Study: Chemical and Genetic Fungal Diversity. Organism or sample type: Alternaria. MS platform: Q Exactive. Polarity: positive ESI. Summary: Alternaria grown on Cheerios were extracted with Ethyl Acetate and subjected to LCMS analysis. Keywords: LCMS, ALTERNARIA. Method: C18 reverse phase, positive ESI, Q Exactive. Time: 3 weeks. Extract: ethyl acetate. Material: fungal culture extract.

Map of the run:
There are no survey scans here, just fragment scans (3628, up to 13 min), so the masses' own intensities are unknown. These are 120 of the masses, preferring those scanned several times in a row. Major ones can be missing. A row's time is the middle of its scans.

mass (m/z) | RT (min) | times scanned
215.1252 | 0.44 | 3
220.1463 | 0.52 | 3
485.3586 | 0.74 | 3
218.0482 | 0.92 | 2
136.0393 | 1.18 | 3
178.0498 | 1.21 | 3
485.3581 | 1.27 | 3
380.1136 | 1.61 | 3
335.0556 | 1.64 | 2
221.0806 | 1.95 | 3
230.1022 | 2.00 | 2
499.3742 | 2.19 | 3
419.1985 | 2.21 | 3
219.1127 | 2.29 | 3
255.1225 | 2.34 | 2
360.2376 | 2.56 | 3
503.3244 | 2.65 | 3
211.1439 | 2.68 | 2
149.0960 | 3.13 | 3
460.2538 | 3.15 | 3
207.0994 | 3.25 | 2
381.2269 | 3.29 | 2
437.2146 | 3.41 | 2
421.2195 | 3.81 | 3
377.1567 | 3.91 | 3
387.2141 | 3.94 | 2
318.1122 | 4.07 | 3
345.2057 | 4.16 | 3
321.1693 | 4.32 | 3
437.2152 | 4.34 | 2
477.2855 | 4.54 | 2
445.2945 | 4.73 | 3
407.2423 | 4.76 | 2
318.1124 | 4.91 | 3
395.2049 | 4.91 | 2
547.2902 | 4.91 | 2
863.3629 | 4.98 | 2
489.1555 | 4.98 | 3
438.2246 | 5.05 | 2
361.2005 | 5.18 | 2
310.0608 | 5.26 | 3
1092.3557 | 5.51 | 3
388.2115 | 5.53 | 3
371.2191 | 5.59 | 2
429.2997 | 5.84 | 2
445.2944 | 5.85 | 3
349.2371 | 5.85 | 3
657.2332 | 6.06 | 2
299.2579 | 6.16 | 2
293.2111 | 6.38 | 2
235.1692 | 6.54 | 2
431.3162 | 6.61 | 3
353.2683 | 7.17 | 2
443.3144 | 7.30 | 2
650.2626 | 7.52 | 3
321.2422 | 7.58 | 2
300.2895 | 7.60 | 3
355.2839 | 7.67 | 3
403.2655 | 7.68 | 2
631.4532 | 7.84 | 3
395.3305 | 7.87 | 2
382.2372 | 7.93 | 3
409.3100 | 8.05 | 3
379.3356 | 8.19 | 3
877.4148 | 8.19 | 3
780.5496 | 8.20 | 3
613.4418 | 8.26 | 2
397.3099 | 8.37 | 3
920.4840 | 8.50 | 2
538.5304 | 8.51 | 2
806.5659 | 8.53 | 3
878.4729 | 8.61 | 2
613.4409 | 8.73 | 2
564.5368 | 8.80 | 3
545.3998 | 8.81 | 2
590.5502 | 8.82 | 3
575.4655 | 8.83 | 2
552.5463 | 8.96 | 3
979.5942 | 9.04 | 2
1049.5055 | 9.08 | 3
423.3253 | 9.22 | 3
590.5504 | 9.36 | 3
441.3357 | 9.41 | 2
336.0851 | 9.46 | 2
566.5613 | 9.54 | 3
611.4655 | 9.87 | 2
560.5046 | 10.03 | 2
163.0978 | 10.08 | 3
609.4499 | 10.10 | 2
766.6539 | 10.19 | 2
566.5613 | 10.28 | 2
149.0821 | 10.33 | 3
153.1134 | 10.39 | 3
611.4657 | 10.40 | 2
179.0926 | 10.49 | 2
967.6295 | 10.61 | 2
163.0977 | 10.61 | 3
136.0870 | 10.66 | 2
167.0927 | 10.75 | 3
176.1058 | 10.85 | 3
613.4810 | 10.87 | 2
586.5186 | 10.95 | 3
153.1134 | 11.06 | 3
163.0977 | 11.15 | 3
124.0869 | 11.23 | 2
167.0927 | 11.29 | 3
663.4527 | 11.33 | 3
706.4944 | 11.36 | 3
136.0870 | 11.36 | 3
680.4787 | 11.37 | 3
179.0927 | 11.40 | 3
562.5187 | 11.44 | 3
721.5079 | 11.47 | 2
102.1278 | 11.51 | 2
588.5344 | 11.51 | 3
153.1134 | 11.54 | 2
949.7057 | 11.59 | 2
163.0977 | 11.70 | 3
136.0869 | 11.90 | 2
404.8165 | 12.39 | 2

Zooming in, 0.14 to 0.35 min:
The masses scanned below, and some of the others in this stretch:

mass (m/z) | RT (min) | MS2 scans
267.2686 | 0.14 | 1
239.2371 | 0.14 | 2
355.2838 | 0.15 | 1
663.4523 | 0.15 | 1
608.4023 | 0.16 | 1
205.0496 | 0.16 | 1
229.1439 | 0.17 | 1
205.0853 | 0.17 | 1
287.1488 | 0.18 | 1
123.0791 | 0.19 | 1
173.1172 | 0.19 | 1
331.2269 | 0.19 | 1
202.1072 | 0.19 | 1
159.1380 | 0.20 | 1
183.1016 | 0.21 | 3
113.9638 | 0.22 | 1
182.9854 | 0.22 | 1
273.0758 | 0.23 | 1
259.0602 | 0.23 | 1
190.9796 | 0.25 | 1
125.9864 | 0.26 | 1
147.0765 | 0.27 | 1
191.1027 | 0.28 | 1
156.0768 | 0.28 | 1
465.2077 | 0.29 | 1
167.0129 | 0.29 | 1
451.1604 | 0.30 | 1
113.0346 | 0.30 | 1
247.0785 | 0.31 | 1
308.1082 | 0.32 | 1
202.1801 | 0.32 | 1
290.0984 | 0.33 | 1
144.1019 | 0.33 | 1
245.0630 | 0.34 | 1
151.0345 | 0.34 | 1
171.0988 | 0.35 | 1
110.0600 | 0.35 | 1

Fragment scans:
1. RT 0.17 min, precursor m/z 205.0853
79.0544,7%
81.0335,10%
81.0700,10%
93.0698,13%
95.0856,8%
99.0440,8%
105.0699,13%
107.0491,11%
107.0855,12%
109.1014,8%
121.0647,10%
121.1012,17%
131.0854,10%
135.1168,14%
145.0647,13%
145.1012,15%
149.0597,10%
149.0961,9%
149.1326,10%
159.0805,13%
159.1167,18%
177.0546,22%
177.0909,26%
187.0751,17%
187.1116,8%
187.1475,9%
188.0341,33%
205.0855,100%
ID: The ion is C12H13O3+. (p = 1.00).
Fragment ions: 205.0855: precursor; 187.0751: C12H11O2+ (H2O lost); 177.0909: C11H13O2+ (CO lost); 177.0546: C10H9O3+ (C2H4 lost); 159.0805: C11H11O+ (CH2O2 lost); 149.0961: C10H13O+ (C2O2 lost); 149.0597: C9H9O2+ (C3H4O lost); 145.0647: C10H9O+ (C2H4O2 lost); 131.0854: C10H11+ (C2H2O3 lost); 121.0647: C8H9O+ (C4H4O2 lost); 107.0855: C8H11+ (C4H2O3 lost); 107.0491: C7H7O+ (C5H6O2 lost); 105.0699: C8H9+ (C4H4O3 lost); 99.0440: C5H7O2+ (C7H6O lost); 93.0698: C7H9+ (C5H4O3 lost); 81.0700: C6H9+ (C6H4O3 lost); 81.0335: C5H5O+ (C7H8O2 lost); 79.0544: C6H7+ (C6H6O3 lost)

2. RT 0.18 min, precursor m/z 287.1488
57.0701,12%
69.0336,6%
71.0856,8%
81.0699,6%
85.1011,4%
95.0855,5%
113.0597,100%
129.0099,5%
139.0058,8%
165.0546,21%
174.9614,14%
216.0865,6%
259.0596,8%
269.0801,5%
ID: [M+H]+ of C14H22O6; best candidate, uncertain: C=C(C)C(=O)OCCOCCOCCOC(=O)C(=C)C. (p = 0.56).
Ranked candidates for C14H22O6 [M+H]+: 56% C=C(C)C(=O)OCCOCCOCCOC(=O)C(=C)C; 44% none of these
Fragment ions: 113.0597: C6H9O2+ (C8H14O4 lost); 95.0855: C7H11+ (C7H12O6 lost); 85.1011: C6H13+; 81.0699: C6H9+; 71.0856: C5H11+; 69.0336: C4H5O+; 57.0701: C4H9+

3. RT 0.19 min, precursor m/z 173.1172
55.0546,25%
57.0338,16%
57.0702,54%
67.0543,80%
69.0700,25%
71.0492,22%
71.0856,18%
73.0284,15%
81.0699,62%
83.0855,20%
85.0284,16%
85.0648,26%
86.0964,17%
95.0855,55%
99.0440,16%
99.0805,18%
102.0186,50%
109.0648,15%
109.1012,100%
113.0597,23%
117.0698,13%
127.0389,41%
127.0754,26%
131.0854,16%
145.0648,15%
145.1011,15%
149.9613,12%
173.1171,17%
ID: Neutral losses: C2H6O to 127.0754, CH2O2 + H2O to 109.1012. Low-mass fragments fit 127.0754 C7H11O2+, 113.0597 C6H9O2+, 109.1012 C8H13+, 99.0805 C6H11O+, 99.0440 C5H7O2+, 95.0855 C7H11+, 85.0648 C5H9O+, 85.0284 C4H5O2+, 83.0855 C6H11+, 81.0699 C6H9+, 73.0284 C3H5O2+, 71.0856 C5H11+, 71.0492 C4H7O+, 69.0700 C5H9+, 67.0543 C5H7+, 57.0702 C4H9+, 57.0338 C3H5O+, 55.0546 C4H7+.

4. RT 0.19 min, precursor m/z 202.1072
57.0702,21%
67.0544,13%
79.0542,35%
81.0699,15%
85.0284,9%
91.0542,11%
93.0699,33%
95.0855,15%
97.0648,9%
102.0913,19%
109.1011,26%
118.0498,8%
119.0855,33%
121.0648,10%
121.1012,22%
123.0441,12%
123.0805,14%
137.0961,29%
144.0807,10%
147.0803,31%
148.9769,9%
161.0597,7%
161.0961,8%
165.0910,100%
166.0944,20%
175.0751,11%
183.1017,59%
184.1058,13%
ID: Tentative composition C9H16NO4+.

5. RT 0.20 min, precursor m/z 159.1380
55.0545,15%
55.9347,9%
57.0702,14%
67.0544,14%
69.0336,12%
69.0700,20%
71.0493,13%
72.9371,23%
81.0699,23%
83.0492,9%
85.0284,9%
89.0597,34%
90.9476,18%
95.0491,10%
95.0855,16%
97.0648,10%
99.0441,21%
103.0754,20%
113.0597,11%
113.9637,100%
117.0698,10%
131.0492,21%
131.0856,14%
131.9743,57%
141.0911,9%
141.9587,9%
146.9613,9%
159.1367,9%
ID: C9H19O2+; most likely C9H18O2 as [M+H]+. No structure assigned.

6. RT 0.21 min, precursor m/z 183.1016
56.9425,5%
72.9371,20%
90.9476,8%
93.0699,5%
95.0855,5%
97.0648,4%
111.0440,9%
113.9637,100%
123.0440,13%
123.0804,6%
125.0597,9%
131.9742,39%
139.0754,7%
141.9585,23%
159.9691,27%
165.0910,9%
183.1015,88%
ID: C10H15O3+; most likely C10H14O3 as [M+H]+. No structure assigned. Some main peaks are unassigned, so the spectrum may be mixed.

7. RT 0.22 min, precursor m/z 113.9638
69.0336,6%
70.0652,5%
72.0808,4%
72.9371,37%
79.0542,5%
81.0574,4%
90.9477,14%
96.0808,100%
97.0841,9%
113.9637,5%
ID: Likely iron adduct ion: FeC2H4NO+. A better scan would help confirm this. (p = 0.95)

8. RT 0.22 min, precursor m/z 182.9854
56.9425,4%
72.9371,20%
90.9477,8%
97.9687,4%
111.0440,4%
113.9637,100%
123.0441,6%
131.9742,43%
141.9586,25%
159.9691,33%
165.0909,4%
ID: Likely inorganic or metal-containing ion. (p = 0.80)

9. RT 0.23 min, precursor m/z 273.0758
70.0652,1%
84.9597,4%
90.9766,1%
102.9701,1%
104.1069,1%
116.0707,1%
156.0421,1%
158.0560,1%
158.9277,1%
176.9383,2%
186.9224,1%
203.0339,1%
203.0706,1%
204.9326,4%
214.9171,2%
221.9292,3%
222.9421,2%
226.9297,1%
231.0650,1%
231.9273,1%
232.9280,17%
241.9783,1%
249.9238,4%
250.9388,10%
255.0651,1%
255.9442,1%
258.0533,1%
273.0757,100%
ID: Tentative composition C15H13O5+. This spectrum alone may not be enough to confirm it.

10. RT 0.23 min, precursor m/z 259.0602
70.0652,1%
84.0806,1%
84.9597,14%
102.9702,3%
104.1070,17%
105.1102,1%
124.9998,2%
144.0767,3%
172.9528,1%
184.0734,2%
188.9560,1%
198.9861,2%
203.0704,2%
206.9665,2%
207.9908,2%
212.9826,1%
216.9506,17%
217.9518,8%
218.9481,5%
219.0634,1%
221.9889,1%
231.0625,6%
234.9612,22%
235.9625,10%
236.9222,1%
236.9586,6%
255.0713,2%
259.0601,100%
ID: The ion is C14H11O5+. A better scan would help confirm this.

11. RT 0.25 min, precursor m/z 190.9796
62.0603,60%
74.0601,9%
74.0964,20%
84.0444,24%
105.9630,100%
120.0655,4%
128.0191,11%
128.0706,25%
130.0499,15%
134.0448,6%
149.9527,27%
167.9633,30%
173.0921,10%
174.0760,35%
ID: Likely inorganic or metal-containing ion. A better scan would help confirm this. (p = 0.78)

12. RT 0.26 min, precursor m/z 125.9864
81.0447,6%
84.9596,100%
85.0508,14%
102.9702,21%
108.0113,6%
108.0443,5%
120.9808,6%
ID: Likely calcium adduct ion: CaC3H4NO2+. (p = 0.65)

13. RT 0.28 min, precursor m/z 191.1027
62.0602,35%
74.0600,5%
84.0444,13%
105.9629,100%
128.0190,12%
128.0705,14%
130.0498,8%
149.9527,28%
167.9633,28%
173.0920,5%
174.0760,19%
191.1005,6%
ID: C7H15N2O4+; most likely C7H14N2O4 as [M+H]+. No structure assigned. Some main peaks are unassigned, so the spectrum may be mixed.

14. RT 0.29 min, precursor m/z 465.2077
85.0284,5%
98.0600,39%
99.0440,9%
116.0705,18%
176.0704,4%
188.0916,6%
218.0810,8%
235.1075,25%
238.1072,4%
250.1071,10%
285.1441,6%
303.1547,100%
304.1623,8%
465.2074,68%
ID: [M+H]+ of C19H32N2O11; a weak lead is COC1=C(NC(CCC(N)=O)COC2OC(CO)C(O)C(O)C2O)CC(O)(CO)CC1=O or something close to it. (p = 0.52).
Ranked candidates for C19H32N2O11 [M+H]+: 26% COC1=C(NC(CCC(N)=O)COC2OC(CO)C(O)C(O)C2O)CC(O)(CO)CC1=O; 13% COC1=C(NC(CCC(N)=O)COC2C(CO)OC(O)C(O)C2O)CC(O)(CO)CC1=O; 61% none of these
Fragment ions: 465.2074: precursor; 303.1547: C13H23N2O6+ (C6H10O5 lost); 285.1441: C13H21N2O5+ (C6H12O6 lost); 250.1071: C13H16NO4+; 238.1072: C12H16NO4+; 235.1075: C12H15N2O3+; 218.0810: C12H12NO3+; 188.0916: C8H14NO4+; 176.0704: C10H10NO2+; 116.0705: C5H10NO2+; 99.0440: C5H7O2+; 98.0600: C5H8NO+; 85.0284: C4H5O2+

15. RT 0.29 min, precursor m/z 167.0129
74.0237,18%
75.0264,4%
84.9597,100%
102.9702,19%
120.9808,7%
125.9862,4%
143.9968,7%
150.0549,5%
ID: Likely calcium adduct ion: CaC5H7N2O2+. A better scan would help confirm this. (p = 0.84)

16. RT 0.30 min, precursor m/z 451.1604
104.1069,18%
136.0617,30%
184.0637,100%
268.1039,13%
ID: Low-mass fragments fit 136.0617 C5H6N5+, 104.1069 C5H14NO+.

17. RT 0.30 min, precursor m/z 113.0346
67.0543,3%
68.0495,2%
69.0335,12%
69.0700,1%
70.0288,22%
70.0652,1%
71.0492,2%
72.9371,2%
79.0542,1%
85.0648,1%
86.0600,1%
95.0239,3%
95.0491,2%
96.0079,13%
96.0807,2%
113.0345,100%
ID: [M+H]+ of C4H4N2O2, probably Uracil, O=c1cc[nH]c(=O)[nH]1. (p = 0.78). Likely class: Diazines.
Ranked candidates for C4H4N2O2 [M+H]+: 78% Uracil, O=c1cc[nH]c(=O)[nH]1; 22% none of these
Fragment ions: 113.0345: precursor; 96.0079: C4H2NO2+ (NH3 lost); 95.0239: C4H3N2O+ (H2O lost); 70.0288: C3H4NO+ (HNCO lost)

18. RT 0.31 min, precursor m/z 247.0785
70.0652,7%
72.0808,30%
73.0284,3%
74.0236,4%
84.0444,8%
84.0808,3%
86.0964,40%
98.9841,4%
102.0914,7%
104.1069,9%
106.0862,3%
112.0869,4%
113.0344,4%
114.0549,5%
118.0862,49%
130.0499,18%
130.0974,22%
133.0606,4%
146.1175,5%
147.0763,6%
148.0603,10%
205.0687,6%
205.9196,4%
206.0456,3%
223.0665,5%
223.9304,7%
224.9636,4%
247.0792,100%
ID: Neutral losses: C2H2O to 205.0687. Low-mass fragments fit 130.0499 C5H8NO3+, 114.0549 C5H8NO2+, 113.0344 C4H5N2O2+, 112.0869 C5H10N3+, 84.0808 C5H10N+, 84.0444 C4H6NO+, 74.0236 C2H4NO2+, 73.0284 C3H5O2+, 72.0808 C4H10N+, 70.0652 C4H8N+.

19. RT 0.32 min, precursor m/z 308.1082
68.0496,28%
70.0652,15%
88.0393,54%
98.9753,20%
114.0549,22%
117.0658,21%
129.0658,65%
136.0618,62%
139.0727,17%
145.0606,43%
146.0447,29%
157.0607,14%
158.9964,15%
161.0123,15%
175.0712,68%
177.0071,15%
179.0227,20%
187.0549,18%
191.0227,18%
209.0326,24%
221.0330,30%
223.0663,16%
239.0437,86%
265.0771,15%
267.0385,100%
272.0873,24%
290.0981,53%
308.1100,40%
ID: Tentative composition C10H18N3O8+. (p = 0.65). Likely class: Carboxylic acids and derivatives.
Ranked candidates for C10H17N3O8 [M+H]+: 38% Aspergillomarasmine A, NC(CNC(CNC(CC(=O)O)C(=O)O)C(=O)O)C(=O)O; 5% Ser-Asp-Ser, NC(CO)C(=O)NC(CC(=O)O)C(=O)NC(CO)C(=O)O; 4% Asp-Ser-Ser, NC(CC(=O)O)C(=O)NC(CO)C(=O)NC(CO)C(=O)O; 53% none of these
Fragment ions: 308.1100: precursor; 290.0981: C10H16N3O7+ (H2O lost); 272.0873: C10H14N3O6+ (2 H2O lost); 209.0326: C9H7NO5+•; 175.0712: C6H11N2O4+ (C4H7NO4 lost); 157.0607: C6H9N2O3+ (C4H9NO5 lost); 146.0447: C5H8NO4+ (C5H10N2O4 lost); 145.0606: C5H9N2O3+ (C5H9NO5 lost); 129.0658: C5H9N2O2+ (C5H9NO6 lost); 117.0658: C4H9N2O2+ (C6H9NO6 lost); 114.0549: C5H8NO2+ (C5H10N2O6 lost); 88.0393: C3H6NO2+; 70.0652: C4H8N+; 68.0496: C4H6N+

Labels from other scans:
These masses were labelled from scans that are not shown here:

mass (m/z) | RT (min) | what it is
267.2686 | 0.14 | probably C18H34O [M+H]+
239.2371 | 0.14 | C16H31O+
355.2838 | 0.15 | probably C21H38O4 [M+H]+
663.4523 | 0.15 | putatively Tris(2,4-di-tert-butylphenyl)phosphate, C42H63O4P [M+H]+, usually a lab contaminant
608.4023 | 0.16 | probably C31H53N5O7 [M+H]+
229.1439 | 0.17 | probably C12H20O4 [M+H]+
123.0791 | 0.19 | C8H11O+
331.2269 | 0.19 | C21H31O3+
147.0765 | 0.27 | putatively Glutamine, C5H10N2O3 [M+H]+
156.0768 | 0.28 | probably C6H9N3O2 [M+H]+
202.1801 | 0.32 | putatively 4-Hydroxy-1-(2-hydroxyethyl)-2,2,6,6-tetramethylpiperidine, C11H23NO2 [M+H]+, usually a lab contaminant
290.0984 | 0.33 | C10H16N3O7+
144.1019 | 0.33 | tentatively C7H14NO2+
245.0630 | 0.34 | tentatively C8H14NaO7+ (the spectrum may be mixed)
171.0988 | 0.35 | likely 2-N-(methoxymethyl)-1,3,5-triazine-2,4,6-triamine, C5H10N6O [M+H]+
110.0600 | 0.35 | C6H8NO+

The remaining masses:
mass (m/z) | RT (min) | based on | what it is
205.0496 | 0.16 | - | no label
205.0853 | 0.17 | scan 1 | C12H13O3+
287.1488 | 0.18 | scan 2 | tentatively C=C(C)C(=O)OCCOCCOCCOC(=O)C(=C)C, C14H22O6 [M+H]+, usually a lab contaminant
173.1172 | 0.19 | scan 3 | no label
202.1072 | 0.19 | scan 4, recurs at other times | tentatively C9H16NO4+ (perhaps background, or a peak's tail)
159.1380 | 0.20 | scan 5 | probably C9H18O2 [M+H]+
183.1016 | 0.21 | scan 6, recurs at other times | probably C10H14O3 [M+H]+ (the spectrum may be mixed) (perhaps background, or a peak's tail)
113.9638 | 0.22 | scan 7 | probably an iron adduct ion
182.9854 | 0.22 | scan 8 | probably an inorganic or metal-containing ion
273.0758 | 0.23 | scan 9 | tentatively C15H13O5+
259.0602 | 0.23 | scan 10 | probably C14H11O5+
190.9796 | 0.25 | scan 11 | probably an inorganic or metal-containing ion
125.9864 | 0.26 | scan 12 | probably a calcium adduct ion
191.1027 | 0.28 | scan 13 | probably C7H14N2O4 [M+H]+ (the spectrum may be mixed)
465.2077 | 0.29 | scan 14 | tentatively COC1=C(NC(CCC(N)=O)COC2OC(CO)C(O)C(O)C2O)CC(O)(CO)CC1=O or an isomer, C19H32N2O11 [M+H]+
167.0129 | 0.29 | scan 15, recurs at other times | probably a calcium adduct ion (perhaps background, or a peak's tail)
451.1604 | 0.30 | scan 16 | no label
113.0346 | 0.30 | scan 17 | likely Uracil, C4H4N2O2 [M+H]+
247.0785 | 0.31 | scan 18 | no label
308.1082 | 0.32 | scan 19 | tentatively C10H18N3O8+
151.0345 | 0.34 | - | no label